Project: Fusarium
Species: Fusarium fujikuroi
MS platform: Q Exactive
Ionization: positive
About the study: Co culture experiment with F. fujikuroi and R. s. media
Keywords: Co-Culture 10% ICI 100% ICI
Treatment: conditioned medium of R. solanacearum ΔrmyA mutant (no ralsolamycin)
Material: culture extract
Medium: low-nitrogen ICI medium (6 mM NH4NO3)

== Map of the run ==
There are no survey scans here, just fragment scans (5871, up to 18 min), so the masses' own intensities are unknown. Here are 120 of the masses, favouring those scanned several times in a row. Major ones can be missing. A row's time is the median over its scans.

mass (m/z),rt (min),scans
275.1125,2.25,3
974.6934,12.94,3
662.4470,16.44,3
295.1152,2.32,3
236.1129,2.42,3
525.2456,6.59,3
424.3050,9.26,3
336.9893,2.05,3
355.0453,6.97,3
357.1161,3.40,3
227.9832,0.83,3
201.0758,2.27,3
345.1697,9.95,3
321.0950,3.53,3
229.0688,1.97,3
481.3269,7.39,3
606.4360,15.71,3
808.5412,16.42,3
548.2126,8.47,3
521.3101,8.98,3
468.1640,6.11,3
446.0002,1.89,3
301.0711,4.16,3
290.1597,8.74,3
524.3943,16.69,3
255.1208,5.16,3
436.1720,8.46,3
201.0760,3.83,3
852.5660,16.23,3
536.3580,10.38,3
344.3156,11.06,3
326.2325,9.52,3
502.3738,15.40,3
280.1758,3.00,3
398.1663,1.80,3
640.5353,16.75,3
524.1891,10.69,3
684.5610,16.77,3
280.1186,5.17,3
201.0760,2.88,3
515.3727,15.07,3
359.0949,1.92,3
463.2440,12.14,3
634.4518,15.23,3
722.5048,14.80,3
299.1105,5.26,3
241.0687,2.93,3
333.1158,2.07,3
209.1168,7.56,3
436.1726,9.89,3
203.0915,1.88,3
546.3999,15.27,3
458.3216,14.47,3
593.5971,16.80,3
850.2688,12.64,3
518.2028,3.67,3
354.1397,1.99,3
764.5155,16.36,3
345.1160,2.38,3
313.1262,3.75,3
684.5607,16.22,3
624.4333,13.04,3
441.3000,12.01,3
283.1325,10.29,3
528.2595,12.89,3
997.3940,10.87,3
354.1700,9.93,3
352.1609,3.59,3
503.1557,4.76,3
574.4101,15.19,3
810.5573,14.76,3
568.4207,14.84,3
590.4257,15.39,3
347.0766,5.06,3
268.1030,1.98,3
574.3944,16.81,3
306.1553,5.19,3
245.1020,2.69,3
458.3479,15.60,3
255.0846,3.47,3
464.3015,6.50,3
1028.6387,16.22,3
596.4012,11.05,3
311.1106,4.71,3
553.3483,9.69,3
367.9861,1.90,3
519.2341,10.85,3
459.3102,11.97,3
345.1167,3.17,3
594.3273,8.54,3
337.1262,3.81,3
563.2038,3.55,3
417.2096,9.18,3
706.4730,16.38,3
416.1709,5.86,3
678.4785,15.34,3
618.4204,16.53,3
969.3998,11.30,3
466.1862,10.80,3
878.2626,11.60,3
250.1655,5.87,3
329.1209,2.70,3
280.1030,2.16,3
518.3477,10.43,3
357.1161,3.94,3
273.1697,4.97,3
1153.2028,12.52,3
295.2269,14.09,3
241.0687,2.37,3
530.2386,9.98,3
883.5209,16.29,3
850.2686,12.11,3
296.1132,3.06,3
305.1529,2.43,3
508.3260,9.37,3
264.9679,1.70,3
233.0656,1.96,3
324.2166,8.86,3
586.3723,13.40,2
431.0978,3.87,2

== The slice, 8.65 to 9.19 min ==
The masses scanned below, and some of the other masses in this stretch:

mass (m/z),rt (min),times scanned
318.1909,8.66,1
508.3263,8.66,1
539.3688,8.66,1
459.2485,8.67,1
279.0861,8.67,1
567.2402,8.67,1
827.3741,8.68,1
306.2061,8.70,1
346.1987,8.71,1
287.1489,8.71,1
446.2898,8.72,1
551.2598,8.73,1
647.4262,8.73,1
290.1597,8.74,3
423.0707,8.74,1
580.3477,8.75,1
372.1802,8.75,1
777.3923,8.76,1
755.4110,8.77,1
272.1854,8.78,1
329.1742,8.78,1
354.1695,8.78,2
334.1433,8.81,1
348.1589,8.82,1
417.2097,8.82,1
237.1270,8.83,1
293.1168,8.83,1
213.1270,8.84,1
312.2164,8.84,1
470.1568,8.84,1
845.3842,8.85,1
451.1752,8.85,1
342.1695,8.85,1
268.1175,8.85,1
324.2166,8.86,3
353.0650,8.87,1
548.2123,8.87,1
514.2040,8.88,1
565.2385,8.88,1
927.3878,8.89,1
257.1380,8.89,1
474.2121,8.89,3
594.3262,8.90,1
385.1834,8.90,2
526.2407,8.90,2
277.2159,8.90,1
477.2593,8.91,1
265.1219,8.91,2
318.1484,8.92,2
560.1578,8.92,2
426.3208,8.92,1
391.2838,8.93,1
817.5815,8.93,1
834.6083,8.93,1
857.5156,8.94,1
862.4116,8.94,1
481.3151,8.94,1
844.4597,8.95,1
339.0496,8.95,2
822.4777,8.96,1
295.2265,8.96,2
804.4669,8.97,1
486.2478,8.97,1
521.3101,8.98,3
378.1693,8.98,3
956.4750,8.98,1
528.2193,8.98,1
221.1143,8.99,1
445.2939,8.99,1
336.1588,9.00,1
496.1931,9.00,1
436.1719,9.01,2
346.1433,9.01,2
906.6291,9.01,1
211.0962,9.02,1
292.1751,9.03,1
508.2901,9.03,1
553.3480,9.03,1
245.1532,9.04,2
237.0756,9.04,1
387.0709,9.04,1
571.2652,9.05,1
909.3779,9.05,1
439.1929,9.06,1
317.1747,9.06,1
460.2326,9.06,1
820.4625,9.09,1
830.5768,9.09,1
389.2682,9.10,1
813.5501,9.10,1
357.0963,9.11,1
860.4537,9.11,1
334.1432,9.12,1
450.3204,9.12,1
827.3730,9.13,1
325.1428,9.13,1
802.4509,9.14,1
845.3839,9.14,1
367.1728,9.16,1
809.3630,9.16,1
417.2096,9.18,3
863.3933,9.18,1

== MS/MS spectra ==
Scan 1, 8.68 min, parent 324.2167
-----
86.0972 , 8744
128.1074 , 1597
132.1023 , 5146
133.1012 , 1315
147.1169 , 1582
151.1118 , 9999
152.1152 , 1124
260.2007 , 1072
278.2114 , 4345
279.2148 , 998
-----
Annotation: Assigned product ions: 151.1118 C10H15O+, 86.0972 C5H12N+. JA-L-Ile, C18H29NO4, [M+H]+, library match (level 2). SMILES CCC=CCC1C(=O)CCC1CC(=O)NC(C(=O)O)C(C)CC A positional isomer or stereoisomer could give the same spectrum. Class: Organic acids and derivatives > Carboxylic acids and derivatives.

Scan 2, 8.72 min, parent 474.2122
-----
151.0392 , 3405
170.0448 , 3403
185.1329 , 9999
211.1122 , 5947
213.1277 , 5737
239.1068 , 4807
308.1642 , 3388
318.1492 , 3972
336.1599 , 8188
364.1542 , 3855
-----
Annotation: Likely formula C25H31NO8 ([M+H]+, ion C25H32NO8+).

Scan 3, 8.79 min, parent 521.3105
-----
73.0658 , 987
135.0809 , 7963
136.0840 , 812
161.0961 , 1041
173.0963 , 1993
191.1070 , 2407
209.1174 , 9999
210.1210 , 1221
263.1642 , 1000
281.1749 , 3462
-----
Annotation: Likely formula C29H44O8 ([M+H]+, ion C29H45O8+). Class: Benzene and substituted derivatives.

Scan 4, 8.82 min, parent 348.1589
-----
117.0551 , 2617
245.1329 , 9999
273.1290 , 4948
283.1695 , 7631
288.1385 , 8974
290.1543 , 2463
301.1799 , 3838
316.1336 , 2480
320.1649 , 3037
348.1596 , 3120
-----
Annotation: Ion formula probably C22H22NO3+.

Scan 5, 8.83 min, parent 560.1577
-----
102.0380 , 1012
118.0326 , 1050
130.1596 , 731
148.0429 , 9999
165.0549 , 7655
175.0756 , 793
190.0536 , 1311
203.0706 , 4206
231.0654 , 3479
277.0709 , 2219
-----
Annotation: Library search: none. Tentative formulas, best first: C27H30NO10S+ 0.25. Low-mass fragments fit 130.1596 C8H20N+.

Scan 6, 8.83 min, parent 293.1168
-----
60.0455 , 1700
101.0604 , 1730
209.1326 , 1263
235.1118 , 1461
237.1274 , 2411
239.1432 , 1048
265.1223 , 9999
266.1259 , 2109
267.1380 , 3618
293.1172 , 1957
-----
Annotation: Ion formula probably C19H17O3+. May be an in-source fragment.

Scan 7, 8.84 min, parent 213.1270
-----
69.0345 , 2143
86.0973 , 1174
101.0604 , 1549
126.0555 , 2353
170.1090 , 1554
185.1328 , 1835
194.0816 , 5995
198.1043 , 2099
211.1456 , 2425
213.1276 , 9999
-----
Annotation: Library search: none. No formula scored well. Mass differences fit CO to 185.1328.

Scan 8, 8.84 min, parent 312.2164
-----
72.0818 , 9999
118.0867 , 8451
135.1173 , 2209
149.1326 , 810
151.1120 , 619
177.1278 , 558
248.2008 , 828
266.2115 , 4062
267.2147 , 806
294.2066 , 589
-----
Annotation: Assigned ions: 266.2115 C16H28NO2+, 248.2008 C16H26NO+, 149.1326 C11H17+, 135.1173 C10H15+, 118.0867 C5H12NO2+, 72.0818 C4H10N+. Likely formula C17H29NO4 ([M+H]+, ion C17H30NO4+). Class: Carboxylic acids and derivatives.
Possible structures for C17H29NO4 [M+H]+ (probability): CCCCCC1C(=O)CCC1CC(=O)NC(C(=O)O)C(C)C (in silico) (0.19); not listed (0.81)

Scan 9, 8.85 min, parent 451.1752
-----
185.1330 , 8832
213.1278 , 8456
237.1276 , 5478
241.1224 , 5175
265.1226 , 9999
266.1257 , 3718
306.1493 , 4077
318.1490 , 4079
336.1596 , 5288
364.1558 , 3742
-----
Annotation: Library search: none. No formula scored well.

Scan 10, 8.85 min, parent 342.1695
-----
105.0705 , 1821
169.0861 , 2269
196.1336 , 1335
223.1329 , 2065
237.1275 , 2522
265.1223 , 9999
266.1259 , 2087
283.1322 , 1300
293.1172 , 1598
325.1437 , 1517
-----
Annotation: Assigned ions: 293.1172 C19H17O3+, 265.1223 C18H17O2+, 237.1275 C17H17O+, 223.1329 C13H19O3+, 169.0861 C9H13O3+, 105.0705 C8H9+. Composition C20H24NO4+; not identified further.

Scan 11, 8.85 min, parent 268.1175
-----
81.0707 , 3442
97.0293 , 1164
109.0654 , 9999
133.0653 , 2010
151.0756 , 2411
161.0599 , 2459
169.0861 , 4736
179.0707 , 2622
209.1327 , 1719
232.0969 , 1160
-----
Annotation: Composition C13H18NO5+; not identified further.

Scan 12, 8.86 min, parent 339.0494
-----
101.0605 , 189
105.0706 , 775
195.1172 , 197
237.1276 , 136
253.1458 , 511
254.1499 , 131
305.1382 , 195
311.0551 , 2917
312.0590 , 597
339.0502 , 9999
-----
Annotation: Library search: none. Tentative formulas, best first: C18H11O7+ 0.24. Mass differences fit CO to 311.0551. Low-mass fragments fit 105.0706 C8H9+, 101.0605 C5H9O2+.

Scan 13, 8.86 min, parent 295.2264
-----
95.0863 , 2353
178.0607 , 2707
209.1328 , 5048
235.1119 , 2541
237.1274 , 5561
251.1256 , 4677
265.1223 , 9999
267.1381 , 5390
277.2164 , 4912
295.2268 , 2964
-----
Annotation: Fragment formulas: 277.2164 C18H29O2+, 95.0863 C7H11+. Composition C18H31O3+; not identified further.

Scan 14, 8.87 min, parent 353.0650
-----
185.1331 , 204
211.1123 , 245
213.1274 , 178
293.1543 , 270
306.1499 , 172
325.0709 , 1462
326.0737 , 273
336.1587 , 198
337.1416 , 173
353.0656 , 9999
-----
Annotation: Ion formula probably C19H13O7+.

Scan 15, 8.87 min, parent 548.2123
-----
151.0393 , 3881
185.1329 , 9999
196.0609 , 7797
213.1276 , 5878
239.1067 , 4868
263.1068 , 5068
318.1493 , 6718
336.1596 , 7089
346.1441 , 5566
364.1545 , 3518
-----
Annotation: Likely formula C27H33NO11 ([M+H]+, ion C27H34NO11+).

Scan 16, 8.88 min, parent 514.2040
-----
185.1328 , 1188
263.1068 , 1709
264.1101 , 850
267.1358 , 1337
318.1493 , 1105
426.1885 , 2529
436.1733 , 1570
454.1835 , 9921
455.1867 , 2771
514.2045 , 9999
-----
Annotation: Likely formula C25H33NO9 ([M+Na]+, ion C25H33NNaO9+).

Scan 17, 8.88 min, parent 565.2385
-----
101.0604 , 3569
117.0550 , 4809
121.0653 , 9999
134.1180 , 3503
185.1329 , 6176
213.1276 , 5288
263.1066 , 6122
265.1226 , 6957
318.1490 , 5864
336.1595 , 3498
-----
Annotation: Appears at about the same time as scan 15, and together they fit one molecule, C27H33NO11, as [M+H]+ there and [M+NH4]+ here. The ion is then C27H37N2O11+.

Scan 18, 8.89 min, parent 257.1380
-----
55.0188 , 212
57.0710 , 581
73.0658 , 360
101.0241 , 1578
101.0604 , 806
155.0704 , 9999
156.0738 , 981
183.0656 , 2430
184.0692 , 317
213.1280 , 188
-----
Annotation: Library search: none. Tentative formulas, best first: C13H21O5+ 0.78. Top candidate: [M+H]+ of C13H20O5. If C13H21O5+: assigned ions: 183.0656 C9H11O4+, 155.0704 C8H11O3+, 101.0604 C5H9O2+, 101.0241 C4H5O3+.

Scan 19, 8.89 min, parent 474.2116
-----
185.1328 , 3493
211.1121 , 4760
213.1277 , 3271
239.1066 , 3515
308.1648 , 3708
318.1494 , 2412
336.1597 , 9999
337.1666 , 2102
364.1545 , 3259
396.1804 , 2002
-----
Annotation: Likely formula C25H31NO8 ([M+H]+, ion C25H32NO8+).

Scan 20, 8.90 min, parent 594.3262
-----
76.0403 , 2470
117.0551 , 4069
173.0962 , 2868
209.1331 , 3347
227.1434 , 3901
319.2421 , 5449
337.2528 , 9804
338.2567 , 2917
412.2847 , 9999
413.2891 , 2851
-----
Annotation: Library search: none. No formula scored well. Low-mass fragments fit 117.0551 C5H9O3+, 76.0403 C2H6NO2+.

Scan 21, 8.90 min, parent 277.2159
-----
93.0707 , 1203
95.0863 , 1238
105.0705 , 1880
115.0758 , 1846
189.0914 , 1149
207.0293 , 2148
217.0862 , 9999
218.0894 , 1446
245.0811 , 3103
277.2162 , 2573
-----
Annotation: Composition C18H29O2+; not identified further. Some main peaks are unassigned, so the spectrum may be mixed.

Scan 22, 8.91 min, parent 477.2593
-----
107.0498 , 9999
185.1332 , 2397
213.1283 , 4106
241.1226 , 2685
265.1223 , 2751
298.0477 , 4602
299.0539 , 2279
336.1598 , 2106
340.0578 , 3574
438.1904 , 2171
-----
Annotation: [M+NH4]+ of C25H33NO7, probably Lankacidin C, CC(=O)C(=O)NC1C=C(C)C=CC(O)CC=C(C)C=CC(O)CC2OC(=O)C1(C)C(=O)C2C. This scan alone may not settle the call.
Possible structures for C25H33NO7 [M+NH4]+ (probability): Lankacidin C, CC(=O)C(=O)NC1C=C(C)C=CC(O)CC=C(C)C=CC(O)CC2OC(=O)C1(C)C(=O)C2C (0.77); not listed (0.23)

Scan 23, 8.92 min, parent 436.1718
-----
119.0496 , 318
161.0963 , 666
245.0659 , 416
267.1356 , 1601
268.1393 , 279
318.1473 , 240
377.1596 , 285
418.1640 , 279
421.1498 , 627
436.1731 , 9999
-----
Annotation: Assigned ions: 267.1356 C16H20NaO2+, 161.0963 C11H13O+, 119.0496 C8H7O+. Ion formula probably C23H27NNaO6+.

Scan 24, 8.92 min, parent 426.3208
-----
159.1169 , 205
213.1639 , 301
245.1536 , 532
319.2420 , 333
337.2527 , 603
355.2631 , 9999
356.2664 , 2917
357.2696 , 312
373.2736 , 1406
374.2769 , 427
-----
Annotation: Assigned ions: 355.2631 C24H35O2+, 337.2527 C24H33O+, 213.1639 C16H21+. Level 2: cholic acid | C24H40O5 | [M+NH4]+ | CC(CCC(=O)O)C1CCC2C3C(O)CC4CC(O)CCC4(C)C3CC(O)C12C Regioisomers cannot be ruled out by MS2. (Lipids and lipid-like molecules > Steroids and steroid derivatives)

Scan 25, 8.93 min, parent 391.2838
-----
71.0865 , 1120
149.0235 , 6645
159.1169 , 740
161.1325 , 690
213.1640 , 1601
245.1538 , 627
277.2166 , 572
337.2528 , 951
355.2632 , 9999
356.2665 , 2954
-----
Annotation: Peaks explained: 355.2632 C24H35O2+, 213.1640 C16H21+, 149.0235 C8H5O3+. Composition C24H39O4+; not identified further. Class: Steroids and steroid derivatives.

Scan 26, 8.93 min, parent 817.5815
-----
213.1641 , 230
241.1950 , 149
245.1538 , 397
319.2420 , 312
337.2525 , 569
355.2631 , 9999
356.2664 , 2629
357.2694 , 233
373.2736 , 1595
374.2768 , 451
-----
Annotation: Elutes with scan 24, and together they fit one molecule, C24H40O5, as [M+NH4]+ there and [2M+H]+ here. So this ion is probably C48H81O10+.

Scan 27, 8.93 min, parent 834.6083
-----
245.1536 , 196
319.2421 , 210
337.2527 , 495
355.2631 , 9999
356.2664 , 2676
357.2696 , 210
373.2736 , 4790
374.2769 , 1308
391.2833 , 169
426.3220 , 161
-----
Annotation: Appears at about the same time as scan 24, and the two masses fit one molecule, C24H40O5, as [M+NH4]+ there and [2M+NH4]+ here. That would make the ion C48H84NO10+.

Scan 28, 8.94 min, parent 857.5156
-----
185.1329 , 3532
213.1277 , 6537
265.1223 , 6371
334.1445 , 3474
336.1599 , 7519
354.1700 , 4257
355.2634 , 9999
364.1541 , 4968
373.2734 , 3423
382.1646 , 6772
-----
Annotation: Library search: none. No formula scored well.

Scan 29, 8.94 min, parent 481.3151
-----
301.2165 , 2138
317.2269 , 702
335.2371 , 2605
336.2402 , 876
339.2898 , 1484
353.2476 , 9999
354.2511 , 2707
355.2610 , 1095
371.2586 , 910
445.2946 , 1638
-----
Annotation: Fragment formulas: 445.2946 C27H41O5+, 353.2476 C24H33O2+, 335.2371 C24H31O+, 301.2165 C20H29O2+. Likely formula C27H44O7 ([M+H]+, ion C27H45O7+). Class: Steroids and steroid derivatives.

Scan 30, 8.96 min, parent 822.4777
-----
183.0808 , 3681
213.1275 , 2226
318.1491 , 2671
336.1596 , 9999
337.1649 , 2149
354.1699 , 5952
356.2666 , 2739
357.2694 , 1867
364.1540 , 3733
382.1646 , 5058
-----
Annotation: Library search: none. No formula scored well.

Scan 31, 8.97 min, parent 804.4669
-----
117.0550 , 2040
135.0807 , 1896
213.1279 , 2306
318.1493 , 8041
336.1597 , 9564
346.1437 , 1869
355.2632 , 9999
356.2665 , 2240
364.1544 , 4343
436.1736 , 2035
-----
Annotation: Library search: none. No formula scored well. Low-mass fragments fit 117.0550 C5H9O3+.

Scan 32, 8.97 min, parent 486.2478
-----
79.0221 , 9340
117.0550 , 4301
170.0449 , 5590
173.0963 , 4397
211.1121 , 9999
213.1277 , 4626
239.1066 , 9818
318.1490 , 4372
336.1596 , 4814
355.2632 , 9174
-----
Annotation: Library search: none. No formula scored well. Low-mass fragments fit 117.0550 C5H9O3+.

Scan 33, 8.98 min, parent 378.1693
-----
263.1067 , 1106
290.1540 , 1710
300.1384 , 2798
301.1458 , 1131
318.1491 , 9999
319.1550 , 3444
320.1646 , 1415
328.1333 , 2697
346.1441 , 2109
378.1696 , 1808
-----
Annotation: Ion formula probably C23H24NO4+.

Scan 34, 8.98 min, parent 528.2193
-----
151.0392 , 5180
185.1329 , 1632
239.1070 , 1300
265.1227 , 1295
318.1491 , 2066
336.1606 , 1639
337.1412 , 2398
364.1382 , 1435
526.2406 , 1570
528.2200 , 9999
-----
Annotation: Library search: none. Tentative formulas, best first: C23H34N3O11+ 0.09.

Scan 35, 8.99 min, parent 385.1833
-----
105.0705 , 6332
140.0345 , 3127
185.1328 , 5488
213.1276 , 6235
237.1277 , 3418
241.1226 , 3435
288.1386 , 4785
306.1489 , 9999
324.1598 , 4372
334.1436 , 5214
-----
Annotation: Reads as calcium adduct ion (CaC17H33N2O3S+).

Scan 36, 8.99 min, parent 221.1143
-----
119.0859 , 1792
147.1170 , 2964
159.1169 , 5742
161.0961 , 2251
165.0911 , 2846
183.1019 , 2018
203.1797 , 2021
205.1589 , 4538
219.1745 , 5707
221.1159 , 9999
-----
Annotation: Ion formula probably C11H18NaO3+. This spectrum alone may not be enough to confirm it.

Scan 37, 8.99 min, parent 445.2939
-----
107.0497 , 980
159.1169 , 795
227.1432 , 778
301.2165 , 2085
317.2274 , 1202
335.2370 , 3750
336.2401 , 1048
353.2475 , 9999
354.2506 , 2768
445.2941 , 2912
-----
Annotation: Elutes with scan 29, and together they fit one molecule, C27H44O7, as [M+H]+ there and [M+H-2H2O]+ here. That would make the ion C27H41O5+.

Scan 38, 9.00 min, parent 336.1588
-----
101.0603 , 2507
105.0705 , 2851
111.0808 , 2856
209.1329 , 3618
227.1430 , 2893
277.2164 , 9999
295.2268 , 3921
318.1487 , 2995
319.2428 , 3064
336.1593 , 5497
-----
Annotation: Composition C21H22NO3+; not identified further. This scan alone may not settle the call.

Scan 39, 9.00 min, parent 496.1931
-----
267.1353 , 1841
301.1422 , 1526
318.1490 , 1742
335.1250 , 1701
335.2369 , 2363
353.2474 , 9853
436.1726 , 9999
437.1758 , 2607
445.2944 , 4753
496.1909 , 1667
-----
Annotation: Ion formula probably C25H31NNaO8+. This scan alone may not settle the call.

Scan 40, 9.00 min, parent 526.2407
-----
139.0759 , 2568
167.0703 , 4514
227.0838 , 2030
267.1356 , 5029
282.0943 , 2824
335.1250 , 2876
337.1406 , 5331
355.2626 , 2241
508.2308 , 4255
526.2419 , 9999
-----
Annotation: Fragment formulas: 508.2308 C27H35NNaO7+, 267.1356 C16H20NaO2+, 167.0703 C9H11O3+, 139.0759 C8H11O2+. Likely formula C27H37NO8 ([M+Na]+, ion C27H37NNaO8+).

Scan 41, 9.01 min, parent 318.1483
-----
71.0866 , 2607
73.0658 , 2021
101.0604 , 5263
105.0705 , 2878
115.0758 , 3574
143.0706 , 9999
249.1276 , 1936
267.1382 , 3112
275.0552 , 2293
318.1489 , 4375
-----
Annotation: Ion formula probably C21H20NO2+. This scan alone may not settle the call.

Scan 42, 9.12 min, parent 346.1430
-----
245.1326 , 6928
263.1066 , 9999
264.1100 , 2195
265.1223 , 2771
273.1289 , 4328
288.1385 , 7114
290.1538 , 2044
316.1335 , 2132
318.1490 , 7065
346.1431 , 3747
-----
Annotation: Ion formula probably C22H20NO3+. This ion alone may not settle the call.

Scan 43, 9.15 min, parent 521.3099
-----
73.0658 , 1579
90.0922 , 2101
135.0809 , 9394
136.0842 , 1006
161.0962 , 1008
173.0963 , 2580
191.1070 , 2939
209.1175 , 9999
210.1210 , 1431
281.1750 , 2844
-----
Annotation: Likely formula C29H44O8 ([M+H]+, ion C29H45O8+). Class: Benzene and substituted derivatives.

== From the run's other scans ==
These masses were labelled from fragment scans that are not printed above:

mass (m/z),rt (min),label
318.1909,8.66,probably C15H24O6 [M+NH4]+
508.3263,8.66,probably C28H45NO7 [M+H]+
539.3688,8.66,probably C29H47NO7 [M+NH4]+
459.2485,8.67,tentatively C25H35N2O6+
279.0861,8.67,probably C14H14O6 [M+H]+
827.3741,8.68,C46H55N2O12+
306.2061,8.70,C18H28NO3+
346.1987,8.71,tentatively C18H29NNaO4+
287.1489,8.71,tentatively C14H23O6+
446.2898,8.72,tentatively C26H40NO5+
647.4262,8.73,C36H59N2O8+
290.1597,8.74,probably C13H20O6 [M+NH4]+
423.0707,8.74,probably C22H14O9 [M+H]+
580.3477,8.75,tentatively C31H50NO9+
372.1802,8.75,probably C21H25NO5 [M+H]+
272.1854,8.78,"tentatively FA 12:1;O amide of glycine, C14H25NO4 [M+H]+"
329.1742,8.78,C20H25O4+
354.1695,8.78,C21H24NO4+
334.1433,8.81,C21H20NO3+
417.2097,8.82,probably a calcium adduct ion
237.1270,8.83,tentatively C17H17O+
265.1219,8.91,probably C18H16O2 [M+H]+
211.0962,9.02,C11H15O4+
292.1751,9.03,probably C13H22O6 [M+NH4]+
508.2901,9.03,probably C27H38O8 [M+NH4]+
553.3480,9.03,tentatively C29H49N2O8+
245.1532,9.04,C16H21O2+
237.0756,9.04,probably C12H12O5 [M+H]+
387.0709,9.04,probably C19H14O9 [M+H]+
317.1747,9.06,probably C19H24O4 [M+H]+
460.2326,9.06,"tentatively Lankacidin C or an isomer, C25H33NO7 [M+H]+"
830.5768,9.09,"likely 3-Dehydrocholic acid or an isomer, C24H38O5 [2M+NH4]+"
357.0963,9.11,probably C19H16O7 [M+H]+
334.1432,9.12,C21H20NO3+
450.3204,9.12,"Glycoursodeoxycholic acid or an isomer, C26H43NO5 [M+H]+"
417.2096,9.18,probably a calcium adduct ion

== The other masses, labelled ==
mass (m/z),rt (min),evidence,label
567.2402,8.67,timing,probably [2M+Na]+ of the molecule that gives 290.1597 (C13H20O6)
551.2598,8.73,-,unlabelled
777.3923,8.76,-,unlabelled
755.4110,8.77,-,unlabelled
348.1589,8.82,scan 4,tentatively C22H22NO3+
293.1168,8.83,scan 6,tentatively C19H17O3+
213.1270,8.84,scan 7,unlabelled
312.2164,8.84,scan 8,probably C17H29NO4 [M+H]+
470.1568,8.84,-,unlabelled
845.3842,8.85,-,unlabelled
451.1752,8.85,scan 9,unlabelled
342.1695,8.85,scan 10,C20H24NO4+
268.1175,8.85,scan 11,C13H18NO5+
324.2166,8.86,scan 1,"putatively JA-L-Ile or an isomer, C18H29NO4 [M+H]+"
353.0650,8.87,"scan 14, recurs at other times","tentatively C19H13O7+ (perhaps background, or a peak's tail)"
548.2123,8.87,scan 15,probably C27H33NO11 [M+H]+
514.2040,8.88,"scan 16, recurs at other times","probably C25H33NO9 [M+Na]+ (perhaps background, or a peak's tail)"
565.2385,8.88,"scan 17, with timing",probably [M+NH4]+ of the molecule that gives 548.2123 (C27H33NO11)
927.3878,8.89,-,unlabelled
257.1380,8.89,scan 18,unlabelled
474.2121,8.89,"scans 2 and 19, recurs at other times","probably C25H31NO8 [M+H]+ (perhaps background, or a peak's tail)"
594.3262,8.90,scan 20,unlabelled
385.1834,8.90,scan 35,probably a calcium adduct ion
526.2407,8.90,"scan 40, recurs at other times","probably C27H37NO8 [M+Na]+ (perhaps background, or a peak's tail)"
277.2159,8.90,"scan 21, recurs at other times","probably C18H29O2+ (the spectrum may be mixed) (perhaps background, or a peak's tail)"
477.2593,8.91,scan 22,"likely Lankacidin C, C25H33NO7 [M+NH4]+"
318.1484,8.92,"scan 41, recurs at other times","tentatively C21H20NO2+ (perhaps background, or a peak's tail)"
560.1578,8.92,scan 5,unlabelled
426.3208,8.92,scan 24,"putatively cholic acid, C24H40O5 [M+NH4]+"
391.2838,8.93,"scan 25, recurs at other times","C24H39O4+ (perhaps background, or a peak's tail)"
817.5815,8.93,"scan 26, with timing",probably [2M+H]+ of the molecule that gives 426.3208 (putatively cholic acid)
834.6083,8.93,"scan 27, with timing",probably [2M+NH4]+ of the molecule that gives 426.3208 (putatively cholic acid)
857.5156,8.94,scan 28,unlabelled
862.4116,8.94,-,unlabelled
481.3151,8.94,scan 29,probably C27H44O7 [M+H]+
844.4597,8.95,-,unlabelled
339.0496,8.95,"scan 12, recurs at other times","unlabelled (perhaps background, or a peak's tail)"
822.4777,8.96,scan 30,unlabelled
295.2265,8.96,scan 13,probably C18H31O3+
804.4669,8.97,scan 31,unlabelled
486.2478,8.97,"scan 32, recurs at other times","unlabelled (perhaps background, or a peak's tail)"
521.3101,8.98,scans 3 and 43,probably C29H44O8 [M+H]+
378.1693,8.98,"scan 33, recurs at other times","tentatively C23H24NO4+ (perhaps background, or a peak's tail)"
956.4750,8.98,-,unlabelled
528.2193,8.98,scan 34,unlabelled
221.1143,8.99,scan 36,tentatively C11H18NaO3+
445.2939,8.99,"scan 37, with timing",probably [M+H-2H2O]+ of the molecule that gives 481.3151 (C27H44O7)
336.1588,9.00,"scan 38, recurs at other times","probably C21H22NO3+ (perhaps background, or a peak's tail)"
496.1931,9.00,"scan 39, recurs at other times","tentatively C25H31NNaO8+ (perhaps background, or a peak's tail)"
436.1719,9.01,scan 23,tentatively C23H27NNaO6+
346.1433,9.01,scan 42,tentatively C22H20NO3+
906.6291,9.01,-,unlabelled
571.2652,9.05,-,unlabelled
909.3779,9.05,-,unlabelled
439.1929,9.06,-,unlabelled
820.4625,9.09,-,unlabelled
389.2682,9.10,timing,probably [M+H-H2O]+ of the molecule that gives 830.5768 (likely 3-Dehydrocholic acid or an isomer)
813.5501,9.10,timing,probably [2M+H]+ of the molecule that gives 830.5768 (likely 3-Dehydrocholic acid or an isomer)
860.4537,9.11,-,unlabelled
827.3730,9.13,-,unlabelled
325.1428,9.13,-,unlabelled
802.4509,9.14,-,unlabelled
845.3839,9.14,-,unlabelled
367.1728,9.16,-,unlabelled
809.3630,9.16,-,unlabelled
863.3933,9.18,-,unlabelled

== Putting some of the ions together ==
- At 8.74 min, 2 masses probably come from one molecule, C13H20O6: 290.1597 [M+NH4]+ and 567.2402 [2M+Na]+.
- At 8.87 min, 2 masses probably come from one molecule, C27H33NO11: 548.2123 [M+H]+ and 565.2385 [M+NH4]+.
- At 8.92 min, 3 masses probably come from one molecule, putatively cholic acid (C24H40O5): 426.3208 [M+NH4]+, 817.5815 [2M+H]+ and 834.6083 [2M+NH4]+.
- At 8.94 min, 2 masses probably come from one molecule, C27H44O7: 481.3151 [M+H]+ and 445.2939 [M+H-2H2O]+.
- At 9.09 min, 3 masses probably come from one molecule, likely 3-Dehydrocholic acid or an isomer (C24H38O5): 830.5768 [2M+NH4]+, 389.2682 [M+H-H2O]+ and 813.5501 [2M+H]+.